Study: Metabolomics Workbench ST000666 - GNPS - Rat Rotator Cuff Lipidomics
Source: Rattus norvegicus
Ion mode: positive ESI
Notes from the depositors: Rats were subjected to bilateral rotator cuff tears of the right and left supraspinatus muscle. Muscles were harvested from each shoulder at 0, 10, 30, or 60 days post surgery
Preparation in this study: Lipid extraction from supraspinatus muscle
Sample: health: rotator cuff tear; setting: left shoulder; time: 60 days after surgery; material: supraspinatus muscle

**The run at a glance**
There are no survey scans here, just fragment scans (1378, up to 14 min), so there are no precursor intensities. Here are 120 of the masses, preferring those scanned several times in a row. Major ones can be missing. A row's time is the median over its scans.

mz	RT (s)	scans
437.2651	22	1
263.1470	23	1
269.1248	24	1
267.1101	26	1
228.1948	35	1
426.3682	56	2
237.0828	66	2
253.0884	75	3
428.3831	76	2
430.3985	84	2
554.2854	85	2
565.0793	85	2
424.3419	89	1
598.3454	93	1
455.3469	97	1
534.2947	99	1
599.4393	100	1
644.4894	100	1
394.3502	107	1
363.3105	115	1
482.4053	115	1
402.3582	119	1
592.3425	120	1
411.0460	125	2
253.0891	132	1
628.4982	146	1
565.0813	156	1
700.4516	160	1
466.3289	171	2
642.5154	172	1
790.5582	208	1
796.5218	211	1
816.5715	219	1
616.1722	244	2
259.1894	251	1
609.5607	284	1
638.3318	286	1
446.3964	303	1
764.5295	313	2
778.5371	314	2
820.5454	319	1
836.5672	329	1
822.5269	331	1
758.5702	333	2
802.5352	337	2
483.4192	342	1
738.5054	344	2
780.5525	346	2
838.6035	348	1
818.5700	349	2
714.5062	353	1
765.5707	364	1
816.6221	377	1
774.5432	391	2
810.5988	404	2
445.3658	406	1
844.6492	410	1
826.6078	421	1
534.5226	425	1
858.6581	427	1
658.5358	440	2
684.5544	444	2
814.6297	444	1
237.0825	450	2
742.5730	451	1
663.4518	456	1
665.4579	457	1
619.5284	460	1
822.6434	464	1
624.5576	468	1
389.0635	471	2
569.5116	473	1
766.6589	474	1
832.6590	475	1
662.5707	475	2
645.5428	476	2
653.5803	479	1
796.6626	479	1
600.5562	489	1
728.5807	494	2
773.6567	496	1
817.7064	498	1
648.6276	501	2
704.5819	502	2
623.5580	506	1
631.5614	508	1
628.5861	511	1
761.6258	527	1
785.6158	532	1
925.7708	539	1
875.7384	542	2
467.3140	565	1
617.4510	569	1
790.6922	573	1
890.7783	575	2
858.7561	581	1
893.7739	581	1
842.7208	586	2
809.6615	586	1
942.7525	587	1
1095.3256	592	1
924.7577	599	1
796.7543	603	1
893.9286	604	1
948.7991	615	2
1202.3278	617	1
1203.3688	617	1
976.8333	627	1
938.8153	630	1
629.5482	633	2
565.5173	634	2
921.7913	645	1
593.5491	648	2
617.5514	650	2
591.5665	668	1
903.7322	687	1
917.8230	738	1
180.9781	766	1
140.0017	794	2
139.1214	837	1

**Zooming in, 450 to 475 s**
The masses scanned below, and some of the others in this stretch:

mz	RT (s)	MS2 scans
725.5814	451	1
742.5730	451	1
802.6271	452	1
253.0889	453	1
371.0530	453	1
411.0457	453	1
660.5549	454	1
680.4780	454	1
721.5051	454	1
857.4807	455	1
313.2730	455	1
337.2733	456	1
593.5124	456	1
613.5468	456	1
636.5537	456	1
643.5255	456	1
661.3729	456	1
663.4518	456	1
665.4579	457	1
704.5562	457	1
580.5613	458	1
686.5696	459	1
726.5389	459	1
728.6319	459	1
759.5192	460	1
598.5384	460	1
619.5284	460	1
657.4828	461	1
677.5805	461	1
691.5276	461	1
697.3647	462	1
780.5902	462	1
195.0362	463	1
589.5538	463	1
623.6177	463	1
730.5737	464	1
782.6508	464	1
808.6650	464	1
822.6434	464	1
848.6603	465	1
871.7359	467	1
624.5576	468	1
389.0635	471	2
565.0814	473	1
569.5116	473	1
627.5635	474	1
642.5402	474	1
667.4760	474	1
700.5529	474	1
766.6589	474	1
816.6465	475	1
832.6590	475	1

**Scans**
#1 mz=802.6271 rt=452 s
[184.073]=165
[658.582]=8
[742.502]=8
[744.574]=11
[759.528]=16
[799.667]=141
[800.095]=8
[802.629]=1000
PC 37:1, C45H88NO8P, [M+H]+; phosphatidylcholine by its class-specific fragments.
Fragment ions: 184.073 C5H15NO4P+; 802.629 C45H89NO8P+ precursor

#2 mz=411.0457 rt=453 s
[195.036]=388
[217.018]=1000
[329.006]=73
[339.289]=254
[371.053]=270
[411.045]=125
Tentative formulas, best first: C11H17N4O9P2+, score 0.15. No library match.

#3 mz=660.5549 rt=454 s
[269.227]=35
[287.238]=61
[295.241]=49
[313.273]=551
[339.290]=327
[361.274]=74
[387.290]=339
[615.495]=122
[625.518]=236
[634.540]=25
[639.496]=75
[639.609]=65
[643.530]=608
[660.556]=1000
DG 38:5, C41H70O5, [M+NH4]+; diacylglycerol by its class-specific fragments.
Fragment ions: 269.227 C20H29+; 287.238 C20H31O+; 295.241 C22H31+; 313.273 C19H37O3+; 339.290 C21H39O3+; 361.274 C23H37O3+; 387.290 C25H39O3+; 625.518 C41H69O4+ (H2O + NH3 lost); 634.540 C39H72NO5+ (C2H2 lost); 643.530 C41H71O5+ (NH3 lost); 660.556 C41H74NO5+ precursor

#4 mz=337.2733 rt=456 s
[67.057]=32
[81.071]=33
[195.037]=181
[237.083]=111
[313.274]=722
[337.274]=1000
Tentative composition C21H37O3+. Possibly formed in the source.

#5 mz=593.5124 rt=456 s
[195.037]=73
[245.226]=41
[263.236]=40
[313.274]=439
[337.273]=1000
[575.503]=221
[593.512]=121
Composition C37H69O5+; not identified further. (p = 1.00). Likely class: Glycerolipids.
Fragment ions: 245.226 C18H29+; 263.236 C18H31O+; 313.274 C19H37O3+; 337.273 C21H37O3+; 575.503 C37H67O4+ (H2O lost); 593.512 C37H69O5+ precursor

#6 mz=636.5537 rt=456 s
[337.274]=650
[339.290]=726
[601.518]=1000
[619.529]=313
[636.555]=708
DG 18:1_18:2, C39H70O5, [M+NH4]+; diacylglycerol by its class-specific fragments.
Fragment ions: 337.274 C21H37O3+; 339.290 C21H39O3+; 601.518 C39H69O4+ (H2O + NH3 lost); 619.529 C39H71O5+ (NH3 lost); 636.555 C39H74NO5+ precursor

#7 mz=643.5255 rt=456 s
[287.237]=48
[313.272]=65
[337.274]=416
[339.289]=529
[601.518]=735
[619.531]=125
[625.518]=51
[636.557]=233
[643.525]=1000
Elutes with scan 3, and the two masses fit one molecule, C41H70O5, as [M+NH4]+ there and [M+H]+ here. So this ion is probably C41H71O5+.
Fragment ions: 287.237 C20H31O+; 313.272 C19H37O3+; 337.274 C21H37O3+; 339.289 C21H39O3+; 601.518 C39H69O4+ (C2H2O lost); 625.518 C41H69O4+ (H2O lost); 643.525 C41H71O5+ precursor

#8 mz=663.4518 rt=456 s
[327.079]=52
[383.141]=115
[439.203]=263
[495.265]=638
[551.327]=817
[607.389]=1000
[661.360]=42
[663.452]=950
Neutral formula C42H63O4P ([M+H]+); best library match Tris(2,4-di-tert-butylphenyl)phosphate, SMILES CC(C)(C)c1ccc(OP(=O)(Oc2ccc(C(C)(C)C)cc2C(C)(C)C)Oc2ccc(C(C)(C)C)cc2C(C)(C)C)c(C(C)(C)C)c1. Belongs to Organic acids and derivatives > Organic phosphoric acids and derivatives.
Fragment ions: 383.141 C22H24O4P+; 439.203 C26H32O4P+; 495.265 C30H40O4P+ (C12H24 lost); 551.327 C34H48O4P+ (C8H16 lost); 607.389 C38H56O4P+ (C4H8 lost); 663.452 C42H64O4P+ precursor

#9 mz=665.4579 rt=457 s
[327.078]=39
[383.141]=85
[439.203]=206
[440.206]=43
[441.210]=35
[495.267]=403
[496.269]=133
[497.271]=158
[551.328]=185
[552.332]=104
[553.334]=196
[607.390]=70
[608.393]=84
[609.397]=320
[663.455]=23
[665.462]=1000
Tentative composition C42H64O4P+. The selected precursor is its M+2 isotope peak.

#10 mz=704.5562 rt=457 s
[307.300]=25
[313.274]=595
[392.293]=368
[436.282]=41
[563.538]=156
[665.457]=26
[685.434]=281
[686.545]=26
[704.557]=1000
C39H79NO7P+; most likely C39H78NO7P as [M+H]+. No structure assigned. (p = 0.98). Likely class: Glycerophospholipids.
Fragment ions: 307.300 C21H39O+; 313.274 C19H37O3+; 392.293 C20H43NO4P+; 436.282 C21H43NO6P+; 563.538 C37H71O3+ (C2H8NO4P lost); 686.545 C39H77NO6P+ (H2O lost); 704.557 C39H79NO7P+ precursor

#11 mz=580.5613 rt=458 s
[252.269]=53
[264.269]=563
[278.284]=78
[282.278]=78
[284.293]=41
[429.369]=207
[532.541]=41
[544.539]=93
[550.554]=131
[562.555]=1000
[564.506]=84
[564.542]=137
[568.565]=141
Tentatively the lipid Cer 37:1;O2 (C37H73NO3, [M+H]+). (p = 0.67).
Fragment ions: 252.269 C17H34N+; 264.269 C18H34N+; 278.284 C19H36N+; 282.278 C18H36NO+; 550.554 C36H72NO2+ (CH2O lost); 562.555 C37H72NO2+ (H2O lost)

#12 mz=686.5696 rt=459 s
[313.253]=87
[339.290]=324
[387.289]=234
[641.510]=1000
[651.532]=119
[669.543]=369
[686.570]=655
Level 3: DG 18:1_22:5 | C43H72O5 | [M+NH4]+.
Fragment ions: 313.253 C22H33O+; 339.290 C21H39O3+; 387.289 C25H39O3+; 651.532 C43H71O4+ (H2O + NH3 lost); 669.543 C43H73O5+ (NH3 lost); 686.570 C43H76NO5+ precursor

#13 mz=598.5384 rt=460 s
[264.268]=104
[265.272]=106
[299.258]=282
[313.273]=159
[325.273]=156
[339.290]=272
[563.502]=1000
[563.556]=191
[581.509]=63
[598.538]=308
Lipid: DG 33:1 (C36H68O5, [M+NH4]+).
Fragment ions: 264.268 C18H34N+; 299.258 C18H35O3+; 313.273 C19H37O3+; 325.273 C20H37O3+; 339.290 C21H39O3+; 563.502 C36H67O4+ (H2O + NH3 lost); 598.538 C36H72NO5+ precursor

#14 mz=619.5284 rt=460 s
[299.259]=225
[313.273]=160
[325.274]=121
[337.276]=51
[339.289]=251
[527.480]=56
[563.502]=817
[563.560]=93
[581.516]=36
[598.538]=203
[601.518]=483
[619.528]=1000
Comes out with scan 6, and the two masses fit one molecule, C39H70O5, as [M+NH4]+ there and [M+H]+ here. That would make the ion C39H71O5+.
Fragment ions: 299.259 C18H35O3+; 313.273 C19H37O3+; 325.274 C20H37O3+; 337.276 C21H37O3+; 339.289 C21H39O3+; 527.480 C36H63O2+ (C3H8O3 lost); 563.502 C36H67O4+ (C3H4O lost); 581.516 C36H69O5+ (C3H2 lost); 601.518 C39H69O4+ (H2O lost); 619.528 C39H71O5+ precursor

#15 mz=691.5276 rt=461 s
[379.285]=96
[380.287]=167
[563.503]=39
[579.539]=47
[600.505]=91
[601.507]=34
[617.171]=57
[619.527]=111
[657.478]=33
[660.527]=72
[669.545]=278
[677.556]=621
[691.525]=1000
Comes out with scan 12, and the two masses fit one molecule, C43H72O5, as [M+NH4]+ there and [M+Na]+ here. So this ion is probably C43H72NaO5+.

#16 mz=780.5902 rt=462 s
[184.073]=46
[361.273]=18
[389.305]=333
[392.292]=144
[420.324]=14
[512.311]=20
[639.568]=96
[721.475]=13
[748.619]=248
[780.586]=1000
Composition C45H83NO7P+; not identified further. (p = 0.99). Likely class: Glycerophospholipids.
Fragment ions: 184.073 C5H15NO4P+; 361.273 C23H37O3+; 389.305 C25H41O3+; 392.292 C20H43NO4P+; 512.311 C27H47NO6P+; 639.568 C43H75O3+ (C2H8NO4P lost); 780.586 C45H83NO7P+ precursor

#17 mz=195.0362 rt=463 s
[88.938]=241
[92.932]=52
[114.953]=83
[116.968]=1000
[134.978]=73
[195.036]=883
Likely inorganic or metal-containing ion. (p = 0.80)

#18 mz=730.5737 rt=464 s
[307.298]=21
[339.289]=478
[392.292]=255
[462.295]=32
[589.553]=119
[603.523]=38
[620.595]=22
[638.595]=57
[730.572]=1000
Composition C41H81NO7P+; not identified further. (p = 1.00). Likely class: Glycerophospholipids.
Fragment ions: 307.298 C21H39O+; 339.289 C21H39O3+; 392.292 C20H43NO4P+; 462.295 C23H45NO6P+; 589.553 C39H73O3+ (C2H8NO4P lost); 620.595 C40H78NO3+ (CH3O4P lost); 730.572 C41H81NO7P+ precursor

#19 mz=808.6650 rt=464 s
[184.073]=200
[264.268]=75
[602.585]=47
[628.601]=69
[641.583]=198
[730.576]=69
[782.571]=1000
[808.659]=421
Tentative composition C46H91NNaO8+. A better scan would help confirm this.

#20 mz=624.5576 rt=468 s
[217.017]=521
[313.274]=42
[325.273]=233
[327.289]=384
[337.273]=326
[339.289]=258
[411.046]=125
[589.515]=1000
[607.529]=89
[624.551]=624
Formula only (level 4): ion C38H74NO5+; adduct uncertain.
Fragment ions: 313.274 C19H37O3+; 325.273 C20H37O3+; 327.289 C20H39O3+; 337.273 C21H37O3+; 339.289 C21H39O3+; 607.529 C38H71O5+ (NH3 lost); 624.551 C38H74NO5+ precursor

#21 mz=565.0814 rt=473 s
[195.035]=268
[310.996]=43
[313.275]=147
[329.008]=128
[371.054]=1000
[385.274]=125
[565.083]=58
Tentative formulas, best first: C16H27N2O16P2+, score 0.09. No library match.

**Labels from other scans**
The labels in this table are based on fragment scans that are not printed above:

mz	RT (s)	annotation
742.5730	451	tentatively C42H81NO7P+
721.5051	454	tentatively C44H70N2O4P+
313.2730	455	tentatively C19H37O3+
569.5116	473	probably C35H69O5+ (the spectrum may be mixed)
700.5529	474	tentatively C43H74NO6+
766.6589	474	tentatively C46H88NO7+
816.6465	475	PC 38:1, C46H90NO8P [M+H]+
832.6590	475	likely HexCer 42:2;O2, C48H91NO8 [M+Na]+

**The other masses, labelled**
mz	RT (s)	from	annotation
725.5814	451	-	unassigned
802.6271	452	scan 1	PC 37:1, C45H88NO8P [M+H]+
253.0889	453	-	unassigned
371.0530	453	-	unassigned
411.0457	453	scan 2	unassigned
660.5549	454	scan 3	DG 38:5, C41H70O5 [M+NH4]+
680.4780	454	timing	probably [M+NH4]+ of the molecule that gives 663.4518 (putatively Tris(2,4-di-tert-butylphenyl)phosphate), usually a lab contaminant
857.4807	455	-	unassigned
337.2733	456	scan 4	tentatively C21H37O3+
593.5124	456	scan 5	C37H69O5+
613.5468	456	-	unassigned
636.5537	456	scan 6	DG 18:1_18:2, C39H70O5 [M+NH4]+
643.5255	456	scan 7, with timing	probably [M+H]+ of the molecule that gives 660.5549 (DG 38:5)
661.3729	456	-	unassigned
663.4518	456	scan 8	putatively Tris(2,4-di-tert-butylphenyl)phosphate, C42H63O4P [M+H]+, usually a lab contaminant
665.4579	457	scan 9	perhaps an isotope peak of C42H64O4P+
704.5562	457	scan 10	probably C39H78NO7P [M+H]+
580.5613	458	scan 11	tentatively Cer 37:1;O2, C37H73NO3 [M+H]+
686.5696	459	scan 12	DG 18:1_22:5, C43H72O5 [M+NH4]+
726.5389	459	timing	probably [M+Na]+ of the molecule that gives 704.5562 (C39H78NO7P)
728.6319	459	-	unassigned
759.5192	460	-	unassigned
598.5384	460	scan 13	DG 33:1, C36H68O5 [M+NH4]+
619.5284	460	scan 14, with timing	probably [M+H]+ of the molecule that gives 636.5537 (DG 18:1_18:2)
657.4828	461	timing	probably [M+K]+ of the molecule that gives 636.5537 (DG 18:1_18:2)
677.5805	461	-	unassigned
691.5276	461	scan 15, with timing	probably [M+Na]+ of the molecule that gives 686.5696 (DG 18:1_22:5)
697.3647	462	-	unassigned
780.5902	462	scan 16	C45H83NO7P+
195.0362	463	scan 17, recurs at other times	probably an inorganic or metal-containing ion (perhaps background, or a peak's tail)
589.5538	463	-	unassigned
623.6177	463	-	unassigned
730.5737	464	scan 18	C41H81NO7P+
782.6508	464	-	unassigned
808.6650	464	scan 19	tentatively C46H91NNaO8+
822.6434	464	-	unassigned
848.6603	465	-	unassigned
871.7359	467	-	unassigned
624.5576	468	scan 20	C38H74NO5+
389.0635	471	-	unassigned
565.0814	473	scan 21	unassigned
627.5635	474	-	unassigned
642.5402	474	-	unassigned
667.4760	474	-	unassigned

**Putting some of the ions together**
- At 454 s, 2 masses probably come from one molecule, DG 38:5 (C41H70O5): 660.5549 [M+NH4]+ and 643.5255 [M+H]+.
- At 456 s, 3 masses probably come from one molecule, DG 18:1_18:2 (C39H70O5): 636.5537 [M+NH4]+, 619.5284 [M+H]+ and 657.4828 [M+K]+.
- At 456 s, 2 masses probably come from one molecule, putatively Tris(2,4-di-tert-butylphenyl)phosphate (C42H63O4P), usually a lab contaminant: 663.4518 [M+H]+ and 680.4780 [M+NH4]+.
- At 457 s, 2 masses probably come from one molecule, C39H78NO7P: 704.5562 [M+H]+ and 726.5389 [M+Na]+.
- At 459 s, 2 masses probably come from one molecule, DG 18:1_22:5 (C43H72O5): 686.5696 [M+NH4]+ and 691.5276 [M+Na]+.